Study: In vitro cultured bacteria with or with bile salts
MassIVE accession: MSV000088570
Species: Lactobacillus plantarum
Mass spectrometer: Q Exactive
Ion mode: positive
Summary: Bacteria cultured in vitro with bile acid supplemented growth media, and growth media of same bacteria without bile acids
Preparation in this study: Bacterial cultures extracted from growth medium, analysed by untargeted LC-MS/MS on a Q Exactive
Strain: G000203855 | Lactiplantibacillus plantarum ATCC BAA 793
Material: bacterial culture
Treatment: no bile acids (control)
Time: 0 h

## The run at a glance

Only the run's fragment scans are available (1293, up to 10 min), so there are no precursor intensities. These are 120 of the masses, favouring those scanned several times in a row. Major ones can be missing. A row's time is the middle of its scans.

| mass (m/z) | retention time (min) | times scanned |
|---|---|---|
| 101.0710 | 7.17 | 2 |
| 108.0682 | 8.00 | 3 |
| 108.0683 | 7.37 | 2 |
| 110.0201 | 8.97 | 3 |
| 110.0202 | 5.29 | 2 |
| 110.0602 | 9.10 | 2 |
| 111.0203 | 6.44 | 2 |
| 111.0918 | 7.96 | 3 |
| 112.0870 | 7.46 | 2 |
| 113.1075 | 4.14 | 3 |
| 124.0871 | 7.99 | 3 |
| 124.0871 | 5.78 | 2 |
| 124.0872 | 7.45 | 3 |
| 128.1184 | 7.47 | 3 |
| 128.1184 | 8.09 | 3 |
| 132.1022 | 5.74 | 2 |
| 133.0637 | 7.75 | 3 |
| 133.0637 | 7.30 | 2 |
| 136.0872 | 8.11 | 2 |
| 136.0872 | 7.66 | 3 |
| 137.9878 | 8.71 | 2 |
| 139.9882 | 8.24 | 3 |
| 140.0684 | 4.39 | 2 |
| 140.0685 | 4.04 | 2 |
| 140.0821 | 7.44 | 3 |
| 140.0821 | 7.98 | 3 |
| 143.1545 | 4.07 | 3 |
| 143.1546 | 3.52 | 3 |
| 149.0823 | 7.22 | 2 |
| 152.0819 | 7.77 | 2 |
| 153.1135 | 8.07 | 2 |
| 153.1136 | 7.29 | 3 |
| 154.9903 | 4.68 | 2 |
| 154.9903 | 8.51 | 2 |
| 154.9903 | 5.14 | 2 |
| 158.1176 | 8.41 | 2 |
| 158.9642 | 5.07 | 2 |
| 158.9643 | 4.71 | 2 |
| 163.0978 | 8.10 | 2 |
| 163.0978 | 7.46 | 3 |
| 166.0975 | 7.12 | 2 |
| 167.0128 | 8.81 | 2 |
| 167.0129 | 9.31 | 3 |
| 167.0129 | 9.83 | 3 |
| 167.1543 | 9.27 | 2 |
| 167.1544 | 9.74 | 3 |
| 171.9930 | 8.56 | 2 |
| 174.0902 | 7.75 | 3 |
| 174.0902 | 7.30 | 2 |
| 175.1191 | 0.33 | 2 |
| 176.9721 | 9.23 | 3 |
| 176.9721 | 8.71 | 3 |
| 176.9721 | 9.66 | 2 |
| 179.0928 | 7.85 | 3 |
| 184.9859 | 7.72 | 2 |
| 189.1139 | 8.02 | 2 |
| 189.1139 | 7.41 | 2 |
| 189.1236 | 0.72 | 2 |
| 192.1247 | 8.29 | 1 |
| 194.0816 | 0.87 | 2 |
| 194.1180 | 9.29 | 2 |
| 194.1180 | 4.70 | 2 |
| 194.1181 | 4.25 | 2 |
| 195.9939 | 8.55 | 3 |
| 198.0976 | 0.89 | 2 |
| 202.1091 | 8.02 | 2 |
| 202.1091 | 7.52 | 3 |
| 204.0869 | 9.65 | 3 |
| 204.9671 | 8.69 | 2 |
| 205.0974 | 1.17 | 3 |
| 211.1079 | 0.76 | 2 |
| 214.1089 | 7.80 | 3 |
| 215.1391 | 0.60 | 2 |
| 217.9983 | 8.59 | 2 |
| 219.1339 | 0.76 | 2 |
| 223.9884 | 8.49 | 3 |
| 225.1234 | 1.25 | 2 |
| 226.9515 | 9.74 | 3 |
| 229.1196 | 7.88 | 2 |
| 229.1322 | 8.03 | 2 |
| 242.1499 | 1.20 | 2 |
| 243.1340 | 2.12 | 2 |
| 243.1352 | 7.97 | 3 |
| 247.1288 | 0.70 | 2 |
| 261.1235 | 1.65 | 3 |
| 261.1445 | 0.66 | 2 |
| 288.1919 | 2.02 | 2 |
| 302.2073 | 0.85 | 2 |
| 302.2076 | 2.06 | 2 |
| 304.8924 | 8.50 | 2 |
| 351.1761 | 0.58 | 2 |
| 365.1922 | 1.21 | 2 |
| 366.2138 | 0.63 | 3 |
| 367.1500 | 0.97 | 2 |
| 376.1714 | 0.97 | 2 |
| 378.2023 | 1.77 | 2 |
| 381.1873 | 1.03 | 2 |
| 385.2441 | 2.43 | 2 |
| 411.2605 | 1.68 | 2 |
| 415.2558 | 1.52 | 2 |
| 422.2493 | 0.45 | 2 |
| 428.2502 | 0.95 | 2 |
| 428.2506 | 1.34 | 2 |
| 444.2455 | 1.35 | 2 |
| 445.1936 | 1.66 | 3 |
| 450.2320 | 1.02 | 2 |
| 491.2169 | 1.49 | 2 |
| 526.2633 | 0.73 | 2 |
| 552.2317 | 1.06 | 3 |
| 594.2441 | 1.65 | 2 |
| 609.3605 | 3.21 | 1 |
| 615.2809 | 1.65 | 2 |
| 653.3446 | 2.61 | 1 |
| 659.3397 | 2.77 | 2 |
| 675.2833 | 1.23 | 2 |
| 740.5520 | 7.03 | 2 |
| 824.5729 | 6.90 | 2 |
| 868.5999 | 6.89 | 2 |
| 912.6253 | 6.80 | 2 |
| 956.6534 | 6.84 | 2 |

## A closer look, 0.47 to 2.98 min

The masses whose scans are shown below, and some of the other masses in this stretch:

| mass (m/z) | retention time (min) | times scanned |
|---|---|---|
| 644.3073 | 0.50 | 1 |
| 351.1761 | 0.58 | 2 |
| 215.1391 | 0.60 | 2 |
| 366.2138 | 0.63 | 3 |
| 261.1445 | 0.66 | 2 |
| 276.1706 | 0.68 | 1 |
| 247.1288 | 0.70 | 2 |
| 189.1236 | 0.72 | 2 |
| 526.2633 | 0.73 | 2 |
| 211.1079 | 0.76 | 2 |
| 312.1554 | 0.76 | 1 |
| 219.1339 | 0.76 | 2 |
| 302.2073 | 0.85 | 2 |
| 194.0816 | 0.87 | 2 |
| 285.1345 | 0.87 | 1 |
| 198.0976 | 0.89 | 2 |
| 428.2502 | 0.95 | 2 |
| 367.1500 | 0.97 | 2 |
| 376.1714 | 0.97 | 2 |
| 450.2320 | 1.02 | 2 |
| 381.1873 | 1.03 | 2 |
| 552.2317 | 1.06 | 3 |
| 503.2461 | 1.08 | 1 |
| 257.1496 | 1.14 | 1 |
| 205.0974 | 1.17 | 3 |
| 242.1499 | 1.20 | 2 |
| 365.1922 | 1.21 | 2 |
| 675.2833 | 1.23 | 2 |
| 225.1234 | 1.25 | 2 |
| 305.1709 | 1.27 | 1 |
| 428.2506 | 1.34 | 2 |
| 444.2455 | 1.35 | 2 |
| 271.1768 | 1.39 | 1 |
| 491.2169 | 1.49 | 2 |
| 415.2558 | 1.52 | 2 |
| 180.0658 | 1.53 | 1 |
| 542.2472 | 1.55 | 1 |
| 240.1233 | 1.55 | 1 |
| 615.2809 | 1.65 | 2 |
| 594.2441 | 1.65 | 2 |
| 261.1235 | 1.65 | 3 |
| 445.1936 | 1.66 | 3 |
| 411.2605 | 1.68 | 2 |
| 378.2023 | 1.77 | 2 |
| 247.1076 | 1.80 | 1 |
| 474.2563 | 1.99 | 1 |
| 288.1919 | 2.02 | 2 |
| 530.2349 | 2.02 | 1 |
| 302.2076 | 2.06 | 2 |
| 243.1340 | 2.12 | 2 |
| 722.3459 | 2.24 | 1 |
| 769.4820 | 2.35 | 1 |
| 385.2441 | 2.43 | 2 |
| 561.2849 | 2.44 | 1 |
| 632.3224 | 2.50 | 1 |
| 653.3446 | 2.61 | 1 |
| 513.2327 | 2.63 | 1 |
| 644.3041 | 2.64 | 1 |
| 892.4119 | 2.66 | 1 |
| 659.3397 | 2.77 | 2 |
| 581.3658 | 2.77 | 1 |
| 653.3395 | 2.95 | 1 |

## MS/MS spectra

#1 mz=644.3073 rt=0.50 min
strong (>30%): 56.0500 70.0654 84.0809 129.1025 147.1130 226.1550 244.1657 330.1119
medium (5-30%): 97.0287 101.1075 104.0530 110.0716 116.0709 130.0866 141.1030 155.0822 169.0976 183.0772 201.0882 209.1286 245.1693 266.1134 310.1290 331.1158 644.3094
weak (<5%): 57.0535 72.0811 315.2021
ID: C27H46N7O9S+; most likely C27H45N7O9S as [M+H]+. No structure assigned. Class: Polypeptides.
Peaks: 56.0500 = C3H6N+; 70.0654 = C4H8N+; 72.0811 = C4H10N+; 84.0809 = C5H10N+; 97.0287 = C5H5O2+; 101.1075 = C5H13N2+; 104.0530 = C4H10NS+; 110.0716 = C5H8N3+; 116.0709 = C5H10NO2+; 129.1025 = C6H13N2O+; 130.0866 = C6H12NO2+; 141.1030 = C7H13N2O+; 147.1130 = C6H15N2O2+; 155.0822 = C7H11N2O2+; 169.0976 = C8H13N2O2+; 183.0772 = C8H11N2O3+; 201.0882 = C9H9N6+; 209.1286 = C11H17N2O2+; 226.1550 = C11H20N3O2+; 244.1657 = C11H22N3O3+; 266.1134 = C12H16N3O4+; 315.2021 = C14H27N4O4+; 644.3094 = C27H46N7O9S+ (precursor)

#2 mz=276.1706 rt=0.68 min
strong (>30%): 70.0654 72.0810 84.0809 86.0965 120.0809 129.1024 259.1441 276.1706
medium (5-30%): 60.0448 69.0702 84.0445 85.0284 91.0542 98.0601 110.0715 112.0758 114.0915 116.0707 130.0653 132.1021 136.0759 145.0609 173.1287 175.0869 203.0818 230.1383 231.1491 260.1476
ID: Tentative composition C15H22N3O2+. This scan alone may not settle the call.
Peaks: 60.0448 = C2H6NO+; 69.0702 = C5H9+; 70.0654 = C4H8N+; 72.0810 = C4H10N+; 84.0445 = C4H6NO+; 84.0809 = C5H10N+; 85.0284 = C4H5O2+; 86.0965 = C5H12N+; 91.0542 = C7H7+; 98.0601 = C5H8NO+; 110.0715 = C5H8N3+; 112.0758 = C6H10NO+; 114.0915 = C6H12NO+; 116.0707 = C5H10NO2+; 120.0809 = C8H10N+; 129.1024 = C6H13N2O+; 130.0653 = C9H8N+; 132.1021 = C6H14NO2+; 136.0759 = C8H10NO+; 173.1287 = C8H17N2O2+; 175.0869 = C10H11N2O+; 203.0818 = C11H11N2O2+ (loss of C4H11N); 231.1491 = C14H19N2O+ (loss of CH3NO); 259.1441 = C15H19N2O2+ (loss of NH3); 276.1706 = C15H22N3O2+ (precursor)

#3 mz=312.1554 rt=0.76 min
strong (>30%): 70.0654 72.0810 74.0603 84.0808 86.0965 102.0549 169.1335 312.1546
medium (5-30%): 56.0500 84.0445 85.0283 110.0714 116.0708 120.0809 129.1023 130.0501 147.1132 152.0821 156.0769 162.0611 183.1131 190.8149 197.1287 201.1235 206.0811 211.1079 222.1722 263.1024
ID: Composition C14H22N3O5+; not identified further.
Peaks: 56.0500 = C3H6N+; 70.0654 = C4H8N+; 72.0810 = C4H10N+; 74.0603 = C3H8NO+; 84.0445 = C4H6NO+; 84.0808 = C5H10N+; 85.0283 = C4H5O2+; 86.0965 = C5H12N+; 102.0549 = C4H8NO2+; 110.0714 = C5H8N3+; 116.0708 = C5H10NO2+; 120.0809 = C8H10N+; 129.1023 = C6H13N2O+; 130.0501 = C5H8NO3+; 147.1132 = C6H15N2O2+; 152.0821 = C7H10N3O+; 156.0769 = C6H10N3O2+; 169.1335 = C9H17N2O+; 183.1131 = C9H15N2O2+; 197.1287 = C10H17N2O2+; 201.1235 = C9H17N2O3+; 206.0811 = C11H12NO3+; 211.1079 = C10H15N2O3+; 263.1024 = C13H15N2O4+; 312.1546 = C14H22N3O5+ (precursor)

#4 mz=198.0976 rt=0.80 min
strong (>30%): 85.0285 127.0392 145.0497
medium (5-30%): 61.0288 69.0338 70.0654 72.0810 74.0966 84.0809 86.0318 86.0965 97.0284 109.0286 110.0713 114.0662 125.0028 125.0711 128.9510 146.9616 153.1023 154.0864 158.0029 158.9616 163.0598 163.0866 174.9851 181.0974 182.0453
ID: Tentative composition C6H16NO6+.
Peaks: 61.0288 = C2H5O2+; 69.0338 = C4H5O+; 70.0654 = C4H8N+; 72.0810 = C4H10N+; 74.0966 = C4H12N+; 84.0809 = C5H10N+; 85.0285 = C4H5O2+; 86.0965 = C5H12N+; 97.0284 = C5H5O2+; 109.0286 = C6H5O2+; 127.0392 = C6H7O3+; 145.0497 = C6H9O4+ (loss of 2 H2O + NH3); 163.0598 = C6H11O5+ (loss of H2O + NH3)

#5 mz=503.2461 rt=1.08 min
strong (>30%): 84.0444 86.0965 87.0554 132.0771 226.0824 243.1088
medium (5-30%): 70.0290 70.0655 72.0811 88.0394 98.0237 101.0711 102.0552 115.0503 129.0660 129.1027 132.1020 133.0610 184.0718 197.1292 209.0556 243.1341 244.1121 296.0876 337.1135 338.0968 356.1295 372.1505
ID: C20H35N6O9+; most likely C20H34N6O9 as [M+H]+. No structure assigned. Class: Polypeptides.
Peaks: 70.0290 = C3H4NO+; 70.0655 = C4H8N+; 72.0811 = C4H10N+; 84.0444 = C4H6NO+; 86.0965 = C5H12N+; 87.0554 = C3H7N2O+; 88.0394 = C3H6NO2+; 98.0237 = C4H4NO2+; 101.0711 = C4H9N2O+; 102.0552 = C4H8NO2+; 115.0503 = C4H7N2O2+; 129.0660 = C5H9N2O2+; 129.1027 = C6H13N2O+; 132.0771 = C4H10N3O2+; 132.1020 = C6H14NO2+; 133.0610 = C4H9N2O3+; 184.0718 = C7H10N3O3+; 197.1292 = C10H17N2O2+; 209.0556 = C9H9N2O4+; 226.0824 = C9H12N3O4+; 243.1088 = C9H15N4O4+; 243.1341 = C11H19N2O4+; 296.0876 = C12H14N3O6+
Chance of each structure for C20H34N6O9 [M+H]+: CC(C)CC(NC(=O)C(CCC(=O)O)NC(=O)C(CCC(N)=O)NC(=O)C(N)CC(N)=O)C(=O)O (in silico) (0.08); CCC(C)C(NC(=O)C(CCC(=O)O)NC(=O)C(CCC(N)=O)NC(=O)C(N)CC(N)=O)C(=O)O (in silico) (0.03); none of these (0.89)

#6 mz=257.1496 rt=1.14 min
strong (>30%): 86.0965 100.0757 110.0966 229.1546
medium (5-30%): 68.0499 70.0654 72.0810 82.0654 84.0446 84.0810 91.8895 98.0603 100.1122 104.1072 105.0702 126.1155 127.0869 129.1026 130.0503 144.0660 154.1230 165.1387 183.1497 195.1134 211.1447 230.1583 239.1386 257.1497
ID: Composition C12H21N2O4+; not identified further.
Peaks: 68.0499 = C4H6N+; 70.0654 = C4H8N+; 72.0810 = C4H10N+; 82.0654 = C5H8N+; 84.0446 = C4H6NO+; 84.0810 = C5H10N+; 86.0965 = C5H12N+; 98.0603 = C5H8NO+; 100.0757 = C5H10NO+; 100.1122 = C6H14N+; 104.1072 = C5H14NO+; 105.0702 = C8H9+; 110.0966 = C7H12N+; 127.0869 = C6H11N2O+; 129.1026 = C6H13N2O+; 130.0503 = C5H8NO3+; 144.0660 = C6H10NO3+; 154.1230 = C9H16NO+; 165.1387 = C10H17N2+ (loss of C2H4O4); 183.1497 = C10H19N2O+ (loss of C2H2O3); 195.1134 = C10H15N2O2+ (loss of C2H6O2); 211.1447 = C11H19N2O2+ (loss of CH2O2); 229.1546 = C11H21N2O3+ (loss of CO); 239.1386 = C12H19N2O3+ (loss of H2O); 257.1497 = C12H21N2O4+ (precursor)

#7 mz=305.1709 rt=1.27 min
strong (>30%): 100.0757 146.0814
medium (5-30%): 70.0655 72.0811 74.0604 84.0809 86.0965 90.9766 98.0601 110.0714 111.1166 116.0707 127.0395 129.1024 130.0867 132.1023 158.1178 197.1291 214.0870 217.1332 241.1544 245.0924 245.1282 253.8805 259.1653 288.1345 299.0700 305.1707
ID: C13H25N2O6+; most likely C13H24N2O6 as [M+H]+. No structure assigned. Class: Carboxylic acids and derivatives.
Peaks: 70.0655 = C4H8N+; 72.0811 = C4H10N+; 74.0604 = C3H8NO+; 84.0809 = C5H10N+; 86.0965 = C5H12N+; 98.0601 = C5H8NO+; 100.0757 = C5H10NO+; 111.1166 = C8H15+; 116.0707 = C5H10NO2+; 127.0395 = C6H7O3+; 129.1024 = C6H13N2O+; 130.0867 = C6H12NO2+; 132.1023 = C6H14NO2+; 146.0814 = C6H12NO3+; 158.1178 = C8H16NO2+; 197.1291 = C10H17N2O2+; 241.1544 = C12H21N2O3+ (loss of CH2O2 + H2O); 259.1653 = C12H23N2O4+ (loss of CH2O2); 305.1707 = C13H25N2O6+ (precursor)
Chance of each structure for C13H24N2O6 [M+H]+: CCC(C)C(NC(=O)C(NC(C)C(=O)O)C(C)O)C(=O)O (in silico) (0.05); CCC(C)C(NC(=O)C(C)NC(C(=O)O)C(C)O)C(=O)O (in silico) (0.05); none of these (0.90)

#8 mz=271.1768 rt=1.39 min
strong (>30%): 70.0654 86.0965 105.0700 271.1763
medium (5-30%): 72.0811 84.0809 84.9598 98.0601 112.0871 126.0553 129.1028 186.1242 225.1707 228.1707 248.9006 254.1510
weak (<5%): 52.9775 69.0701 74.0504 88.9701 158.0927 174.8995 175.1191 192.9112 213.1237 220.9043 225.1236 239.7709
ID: C12H23N4O3+; most likely C12H22N4O3 as [M+H]+. No structure assigned.
Peaks: 69.0701 = C5H9+; 70.0654 = C4H8N+; 72.0811 = C4H10N+; 84.0809 = C5H10N+; 86.0965 = C5H12N+; 98.0601 = C5H8NO+; 105.0700 = C8H9+; 112.0871 = C5H10N3+; 126.0553 = C6H8NO2+; 129.1028 = C6H13N2O+; 158.0927 = C6H12N3O2+; 175.1191 = C6H15N4O2+ (loss of C6H8O); 186.1242 = C8H16N3O2+ (loss of C4H7NO); 213.1237 = C10H17N2O3+ (loss of C2H6N2); 225.1236 = C11H17N2O3+ (loss of CH6N2); 225.1707 = C11H21N4O+ (loss of CH2O2); 228.1707 = C11H22N3O2+ (loss of HNCO); 254.1510 = C12H20N3O3+ (loss of NH3); 271.1763 = C12H23N4O3+ (precursor)

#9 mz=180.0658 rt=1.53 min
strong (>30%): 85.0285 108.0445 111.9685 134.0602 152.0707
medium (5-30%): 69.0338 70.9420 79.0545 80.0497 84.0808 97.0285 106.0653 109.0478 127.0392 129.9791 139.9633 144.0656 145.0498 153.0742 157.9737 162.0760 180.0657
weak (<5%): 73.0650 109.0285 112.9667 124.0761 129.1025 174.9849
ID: Precursor loses CO to 152.0707, CH2O2 to 134.0602, C2H2O3 to 106.0653. Small ions: 152.0707 C8H10NO2+, 127.0392 C6H7O3+, 108.0445 C6H6NO+, 106.0653 C7H8N+, 97.0285 C5H5O2+, 85.0285 C4H5O2+, 80.0497 C5H6N+, 79.0545 C6H7+, 69.0338 C4H5O+. No confident formula. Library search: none.

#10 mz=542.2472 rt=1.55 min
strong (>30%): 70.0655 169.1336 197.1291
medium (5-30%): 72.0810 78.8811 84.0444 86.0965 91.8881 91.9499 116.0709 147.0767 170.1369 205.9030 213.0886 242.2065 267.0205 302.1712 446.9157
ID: C23H36N5O10+; most likely C23H35N5O10 as [M+H]+. No structure assigned.
Peaks: 70.0655 = C4H8N+; 72.0810 = C4H10N+; 84.0444 = C4H6NO+; 86.0965 = C5H12N+; 116.0709 = C5H10NO2+; 147.0767 = C5H11N2O3+; 169.1336 = C9H17N2O+; 197.1291 = C10H17N2O2+; 267.0205 = C5H7N4O9+; 302.1712 = C13H24N3O5+
Chance of each structure for C23H35N5O10 [M+H]+: CC(C)C(NC(=O)C1CCCN1C(=O)C(CCC(=O)O)NC(=O)C1CCC(=O)N1)C(=O)NC(CO)C(=O)O (in silico) (0.19); none of these (0.81)

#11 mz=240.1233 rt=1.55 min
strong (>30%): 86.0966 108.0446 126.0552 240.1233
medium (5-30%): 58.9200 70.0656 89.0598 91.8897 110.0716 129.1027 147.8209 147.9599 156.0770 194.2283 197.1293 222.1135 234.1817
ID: Tentative composition C12H18NO4+. The call may need more than this one scan.
Peaks: 70.0656 = C4H8N+; 86.0966 = C5H12N+; 89.0598 = C4H9O2+; 108.0446 = C6H6NO+; 126.0552 = C6H8NO2+; 222.1135 = C12H16NO3+ (loss of H2O); 240.1233 = C12H18NO4+ (precursor)

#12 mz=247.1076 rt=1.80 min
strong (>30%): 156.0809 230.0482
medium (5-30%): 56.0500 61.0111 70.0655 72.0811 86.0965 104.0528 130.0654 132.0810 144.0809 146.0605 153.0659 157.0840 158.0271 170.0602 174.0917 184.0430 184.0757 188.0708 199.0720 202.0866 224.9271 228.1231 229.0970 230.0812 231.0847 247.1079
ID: C13H15N2O3+; most likely C13H14N2O3 as [M+H]+. No structure assigned.
Peaks: 56.0500 = C3H6N+; 70.0655 = C4H8N+; 72.0811 = C4H10N+; 130.0654 = C9H8N+; 132.0810 = C9H10N+; 144.0809 = C10H10N+; 146.0605 = C9H8NO+; 153.0659 = C7H9N2O2+ (loss of C6H6O); 156.0809 = C11H10N+ (loss of C2H5NO3); 170.0602 = C11H8NO+ (loss of C2H7NO2); 174.0917 = C11H12NO+ (loss of C2H3NO2); 184.0757 = C12H10NO+ (loss of CH5NO2); 188.0708 = C11H10NO2+ (loss of C2H5NO); 202.0866 = C12H12NO2+ (loss of CH3NO); 229.0970 = C13H13N2O2+ (loss of H2O); 230.0812 = C13H12NO3+ (loss of NH3); 247.1079 = C13H15N2O3+ (precursor)
Chance of each structure for C13H14N2O3 [M+H]+: O=C(O)C1Cc2c([nH]c3ccccc23)C(CO)N1 (0.28); N-Acetyltryptophan, CC(=O)NC(Cc1c[nH]c2ccccc12)C(=O)O (0.04); none of these (0.68)

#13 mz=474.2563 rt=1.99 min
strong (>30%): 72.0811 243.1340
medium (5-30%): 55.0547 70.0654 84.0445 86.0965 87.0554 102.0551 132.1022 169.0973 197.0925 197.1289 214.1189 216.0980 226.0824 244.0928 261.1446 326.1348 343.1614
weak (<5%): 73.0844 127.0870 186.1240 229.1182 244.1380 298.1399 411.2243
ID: C20H36N5O8+; most likely C20H35N5O8 as [M+H]+. No structure assigned.
Peaks: 55.0547 = C4H7+; 70.0654 = C4H8N+; 72.0811 = C4H10N+; 84.0445 = C4H6NO+; 86.0965 = C5H12N+; 87.0554 = C3H7N2O+; 102.0551 = C4H8NO2+; 132.1022 = C6H14NO2+; 169.0973 = C8H13N2O2+; 197.0925 = C9H13N2O3+; 197.1289 = C10H17N2O2+; 214.1189 = C9H16N3O3+; 216.0980 = C8H14N3O4+; 226.0824 = C9H12N3O4+; 243.1340 = C11H19N2O4+; 244.0928 = C9H14N3O5+; 261.1446 = C11H21N2O5+; 326.1348 = C14H20N3O6+; 343.1614 = C14H23N4O6+

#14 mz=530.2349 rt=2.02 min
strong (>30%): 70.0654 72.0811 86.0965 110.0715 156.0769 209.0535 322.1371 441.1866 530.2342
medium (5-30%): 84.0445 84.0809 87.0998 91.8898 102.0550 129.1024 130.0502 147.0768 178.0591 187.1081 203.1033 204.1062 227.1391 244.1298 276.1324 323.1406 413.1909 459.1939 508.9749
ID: C22H33N7NaO7+; most likely C22H33N7O7 as [M+Na]+. No structure assigned. This ion alone may not settle the call.
Peaks: 70.0654 = C4H8N+; 72.0811 = C4H10N+; 84.0445 = C4H6NO+; 84.0809 = C5H10N+; 86.0965 = C5H12N+; 102.0550 = C4H8NO2+; 110.0715 = C5H8N3+; 129.1024 = C6H13N2O+; 130.0502 = C5H8NO3+; 147.0768 = C5H11N2O3+; 156.0769 = C6H10N3O2+; 178.0591 = C6H9N3NaO2+; 187.1081 = C8H15N2O3+; 209.0535 = C7H10N2NaO4+; 227.1391 = C11H19N2O3+; 276.1324 = C12H19N3NaO3+; 322.1371 = C13H21N3NaO5+; 413.1909 = C18H26N6NaO4+; 441.1866 = C19H26N6NaO5+ (loss of C3H7NO2); 530.2342 = C22H33N7NaO7+ (precursor)

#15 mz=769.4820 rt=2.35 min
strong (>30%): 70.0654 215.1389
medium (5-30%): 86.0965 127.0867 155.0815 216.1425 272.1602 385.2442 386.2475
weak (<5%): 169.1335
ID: Composition C36H65N8O10+; not identified further. Class: Polypeptides.
Peaks: 70.0654 = C4H8N+; 86.0965 = C5H12N+; 127.0867 = C6H11N2O+; 155.0815 = C7H11N2O2+; 169.1335 = C9H17N2O+; 215.1389 = C10H19N2O3+; 272.1602 = C12H22N3O4+
Chance of each structure for C18H32N4O5 [2M+H]+: CC(C)CC(N)C(=O)NCC(=O)N1CCCC1C(=O)NC(C(=O)O)C(C)C (in silico) (0.11); CCC(C)C(N)C(=O)NCC(=O)N1CCCC1C(=O)NC(C(=O)O)C(C)C (in silico) (0.09); none of these (0.80)

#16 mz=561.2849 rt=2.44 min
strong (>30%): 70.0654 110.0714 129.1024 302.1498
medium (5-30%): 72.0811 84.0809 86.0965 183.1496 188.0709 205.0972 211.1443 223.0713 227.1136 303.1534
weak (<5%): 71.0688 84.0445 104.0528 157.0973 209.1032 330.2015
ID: C27H41N6O5S+; most likely C27H40N6O5S as [M+H]+. No structure assigned.
Peaks: 70.0654 = C4H8N+; 72.0811 = C4H10N+; 84.0445 = C4H6NO+; 84.0809 = C5H10N+; 86.0965 = C5H12N+; 110.0714 = C5H8N3+; 129.1024 = C6H13N2O+; 183.1496 = C10H19N2O+; 188.0709 = C11H10NO2+; 205.0972 = C11H13N2O2+; 211.1443 = C11H19N2O2+; 223.0713 = C10H11N2O4+; 227.1136 = C9H15N4O3+
Chance of each structure for C27H40N6O5S [M+H]+: CSCCC(N)C(=O)NC(CCCCN)C(=O)N1CCCC1C(=O)NC(Cc1c[nH]c2ccccc12)C(=O)O (in silico) (0.19); none of these (0.81)

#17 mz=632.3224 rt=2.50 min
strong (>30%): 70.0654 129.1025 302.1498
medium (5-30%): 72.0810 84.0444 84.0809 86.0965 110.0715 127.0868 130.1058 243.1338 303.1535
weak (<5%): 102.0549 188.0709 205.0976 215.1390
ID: Composition C30H46N7O6S+; not identified further. Class: Polypeptides.
Peaks: 70.0654 = C4H8N+; 72.0810 = C4H10N+; 84.0444 = C4H6NO+; 84.0809 = C5H10N+; 86.0965 = C5H12N+; 102.0549 = C4H8NO2+; 110.0715 = C5H8N3+; 127.0868 = C6H11N2O+; 129.1025 = C6H13N2O+; 205.0976 = C11H13N2O2+; 215.1390 = C10H19N2O3+; 243.1338 = C11H19N2O4+

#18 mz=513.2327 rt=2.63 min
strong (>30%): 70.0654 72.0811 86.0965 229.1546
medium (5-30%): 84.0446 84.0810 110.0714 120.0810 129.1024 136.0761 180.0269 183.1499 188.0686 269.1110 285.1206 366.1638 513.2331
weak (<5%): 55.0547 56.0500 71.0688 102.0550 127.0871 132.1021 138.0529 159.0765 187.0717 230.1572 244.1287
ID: C24H34N4NaO7+; most likely C24H34N4O7 as [M+Na]+. No structure assigned. Class: Carboxylic acids and derivatives. This ion alone may not settle the call.
Peaks: 56.0500 = C3H6N+; 70.0654 = C4H8N+; 72.0811 = C4H10N+; 84.0446 = C4H6NO+; 84.0810 = C5H10N+; 86.0965 = C5H12N+; 110.0714 = C5H8N3+; 120.0810 = C8H10N+; 129.1024 = C6H13N2O+; 136.0761 = C8H10NO+; 138.0529 = C5H9NNaO2+; 159.0765 = C6H11N2O3+; 180.0269 = C6H7NNaO4+; 183.1499 = C10H19N2O+; 188.0686 = C9H11NNaO2+; 229.1546 = C11H21N2O3+; 244.1287 = C10H18N3O4+; 269.1110 = C10H18N2NaO5+; 285.1206 = C14H18N2NaO3+; 366.1638 = C15H25N3NaO6+; 513.2331 = C24H34N4NaO7+ (precursor)

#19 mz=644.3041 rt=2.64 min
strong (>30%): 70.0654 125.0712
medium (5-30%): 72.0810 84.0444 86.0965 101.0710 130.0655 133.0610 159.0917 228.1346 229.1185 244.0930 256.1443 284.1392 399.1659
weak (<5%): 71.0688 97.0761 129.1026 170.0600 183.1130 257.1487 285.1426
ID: C30H42N7O9+; most likely C30H41N7O9 as [M+H]+. No structure assigned.
Peaks: 70.0654 = C4H8N+; 72.0810 = C4H10N+; 84.0444 = C4H6NO+; 86.0965 = C5H12N+; 97.0761 = C5H9N2+; 101.0710 = C4H9N2O+; 125.0712 = C6H9N2O+; 130.0655 = C9H8N+; 133.0610 = C4H9N2O3+; 159.0917 = C10H11N2+; 228.1346 = C10H18N3O3+; 229.1185 = C10H17N2O4+; 244.0930 = C9H14N3O5+; 256.1443 = C15H18N3O+; 284.1392 = C16H18N3O2+
Chance of each structure for C30H41N7O9 [M+H]+: CC(C)C(NC(=O)C(CCC(N)=O)NC(=O)C(CC(=O)O)NC(=O)C(Cc1c[nH]c2ccccc12)NC(=O)C1CCCN1)C(=O)O (in silico) (0.19); none of these (0.81)

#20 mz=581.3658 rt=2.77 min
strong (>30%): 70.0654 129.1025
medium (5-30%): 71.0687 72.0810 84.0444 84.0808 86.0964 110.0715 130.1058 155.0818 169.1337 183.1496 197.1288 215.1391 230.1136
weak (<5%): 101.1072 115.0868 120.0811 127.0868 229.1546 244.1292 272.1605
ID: Composition C28H49N6O7+; not identified further. Class: Polypeptides.
Peaks: 70.0654 = C4H8N+; 72.0810 = C4H10N+; 84.0444 = C4H6NO+; 84.0808 = C5H10N+; 86.0964 = C5H12N+; 110.0715 = C5H8N3+; 127.0868 = C6H11N2O+; 129.1025 = C6H13N2O+; 155.0818 = C7H11N2O2+; 169.1337 = C9H17N2O+; 183.1496 = C10H19N2O+; 197.1288 = C10H17N2O2+; 215.1391 = C10H19N2O3+; 229.1546 = C11H21N2O3+; 230.1136 = C9H16N3O4+

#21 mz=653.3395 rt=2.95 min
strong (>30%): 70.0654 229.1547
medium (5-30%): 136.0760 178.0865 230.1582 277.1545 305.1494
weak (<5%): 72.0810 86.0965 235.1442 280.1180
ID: Composition C31H49N4O11+; not identified further. Class: Carboxylic acids and derivatives.
Peaks: 70.0654 = C4H8N+; 72.0810 = C4H10N+; 136.0760 = C8H10NO+; 178.0865 = C10H12NO2+; 229.1547 = C11H21N2O3+; 277.1545 = C15H21N2O3+; 305.1494 = C16H21N2O4+

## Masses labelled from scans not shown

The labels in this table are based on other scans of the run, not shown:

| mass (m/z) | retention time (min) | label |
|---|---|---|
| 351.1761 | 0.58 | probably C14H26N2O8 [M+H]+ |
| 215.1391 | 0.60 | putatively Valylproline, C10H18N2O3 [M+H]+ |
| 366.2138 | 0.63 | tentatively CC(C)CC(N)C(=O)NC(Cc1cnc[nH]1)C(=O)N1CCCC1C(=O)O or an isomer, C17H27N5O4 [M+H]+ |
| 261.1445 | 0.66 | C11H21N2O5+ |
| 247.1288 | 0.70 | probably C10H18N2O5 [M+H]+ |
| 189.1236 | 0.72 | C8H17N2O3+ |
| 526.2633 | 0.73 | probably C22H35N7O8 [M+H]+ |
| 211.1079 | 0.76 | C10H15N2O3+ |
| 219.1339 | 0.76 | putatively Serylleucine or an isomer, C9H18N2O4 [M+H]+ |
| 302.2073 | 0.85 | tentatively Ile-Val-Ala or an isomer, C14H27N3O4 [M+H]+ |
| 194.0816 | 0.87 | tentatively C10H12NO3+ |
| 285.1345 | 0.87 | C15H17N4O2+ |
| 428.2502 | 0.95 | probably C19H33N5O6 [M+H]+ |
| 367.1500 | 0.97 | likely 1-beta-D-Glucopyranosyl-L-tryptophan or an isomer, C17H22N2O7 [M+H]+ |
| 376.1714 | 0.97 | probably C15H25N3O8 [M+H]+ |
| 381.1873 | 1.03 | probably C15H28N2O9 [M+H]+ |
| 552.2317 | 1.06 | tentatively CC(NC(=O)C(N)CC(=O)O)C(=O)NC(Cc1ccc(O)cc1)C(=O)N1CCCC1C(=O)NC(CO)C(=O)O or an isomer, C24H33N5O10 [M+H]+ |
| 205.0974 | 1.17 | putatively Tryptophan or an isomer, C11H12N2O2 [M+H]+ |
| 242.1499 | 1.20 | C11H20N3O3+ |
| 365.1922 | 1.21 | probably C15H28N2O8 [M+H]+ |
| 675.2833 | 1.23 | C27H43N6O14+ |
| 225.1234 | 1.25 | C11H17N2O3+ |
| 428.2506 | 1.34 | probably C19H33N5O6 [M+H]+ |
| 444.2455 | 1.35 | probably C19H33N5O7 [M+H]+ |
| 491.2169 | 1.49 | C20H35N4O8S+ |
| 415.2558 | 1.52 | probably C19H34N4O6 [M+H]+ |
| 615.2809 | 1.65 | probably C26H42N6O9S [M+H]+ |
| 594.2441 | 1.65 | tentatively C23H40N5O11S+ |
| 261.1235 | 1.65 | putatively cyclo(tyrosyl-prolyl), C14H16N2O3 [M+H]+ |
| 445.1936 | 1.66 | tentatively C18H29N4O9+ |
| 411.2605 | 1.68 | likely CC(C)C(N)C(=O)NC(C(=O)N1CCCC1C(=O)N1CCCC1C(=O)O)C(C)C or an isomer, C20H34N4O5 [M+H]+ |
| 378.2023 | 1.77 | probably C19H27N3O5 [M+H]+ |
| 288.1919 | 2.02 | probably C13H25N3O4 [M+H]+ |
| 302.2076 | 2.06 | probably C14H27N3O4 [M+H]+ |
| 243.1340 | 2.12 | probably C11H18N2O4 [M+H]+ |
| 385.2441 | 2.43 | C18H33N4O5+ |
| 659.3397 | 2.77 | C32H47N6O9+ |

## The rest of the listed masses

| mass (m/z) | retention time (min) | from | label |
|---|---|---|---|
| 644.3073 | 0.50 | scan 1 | probably C27H45N7O9S [M+H]+ |
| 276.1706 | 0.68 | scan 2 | tentatively C15H22N3O2+ |
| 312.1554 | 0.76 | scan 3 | C14H22N3O5+ |
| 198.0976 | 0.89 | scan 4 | tentatively C6H16NO6+ |
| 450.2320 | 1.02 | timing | probably [M+Na]+ of the molecule that gives 428.2502 (C19H33N5O6) |
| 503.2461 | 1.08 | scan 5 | probably C20H34N6O9 [M+H]+ |
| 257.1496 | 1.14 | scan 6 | C12H21N2O4+ |
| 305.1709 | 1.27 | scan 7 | probably C13H24N2O6 [M+H]+ |
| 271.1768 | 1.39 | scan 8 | probably C12H22N4O3 [M+H]+ |
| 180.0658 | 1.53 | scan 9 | unknown |
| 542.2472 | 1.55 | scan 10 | probably C23H35N5O10 [M+H]+ |
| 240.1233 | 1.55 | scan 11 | tentatively C12H18NO4+ |
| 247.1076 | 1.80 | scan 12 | probably C13H14N2O3 [M+H]+ |
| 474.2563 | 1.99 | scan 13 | probably C20H35N5O8 [M+H]+ |
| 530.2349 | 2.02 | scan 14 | probably C22H33N7O7 [M+Na]+ |
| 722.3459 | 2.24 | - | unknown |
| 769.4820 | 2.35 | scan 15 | C36H65N8O10+ |
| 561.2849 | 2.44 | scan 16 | probably C27H40N6O5S [M+H]+ |
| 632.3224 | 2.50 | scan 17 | C30H46N7O6S+ |
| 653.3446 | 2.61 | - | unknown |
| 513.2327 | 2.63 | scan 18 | probably C24H34N4O7 [M+Na]+ |
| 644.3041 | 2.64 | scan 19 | probably C30H41N7O9 [M+H]+ |
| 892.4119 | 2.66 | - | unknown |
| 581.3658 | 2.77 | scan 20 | C28H49N6O7+ |
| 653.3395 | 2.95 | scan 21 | C31H49N4O11+ |

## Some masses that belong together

- At 0.95 min, 2 masses probably come from one molecule, C19H33N5O6: 428.2502 [M+H]+ and 450.2320 [M+Na]+.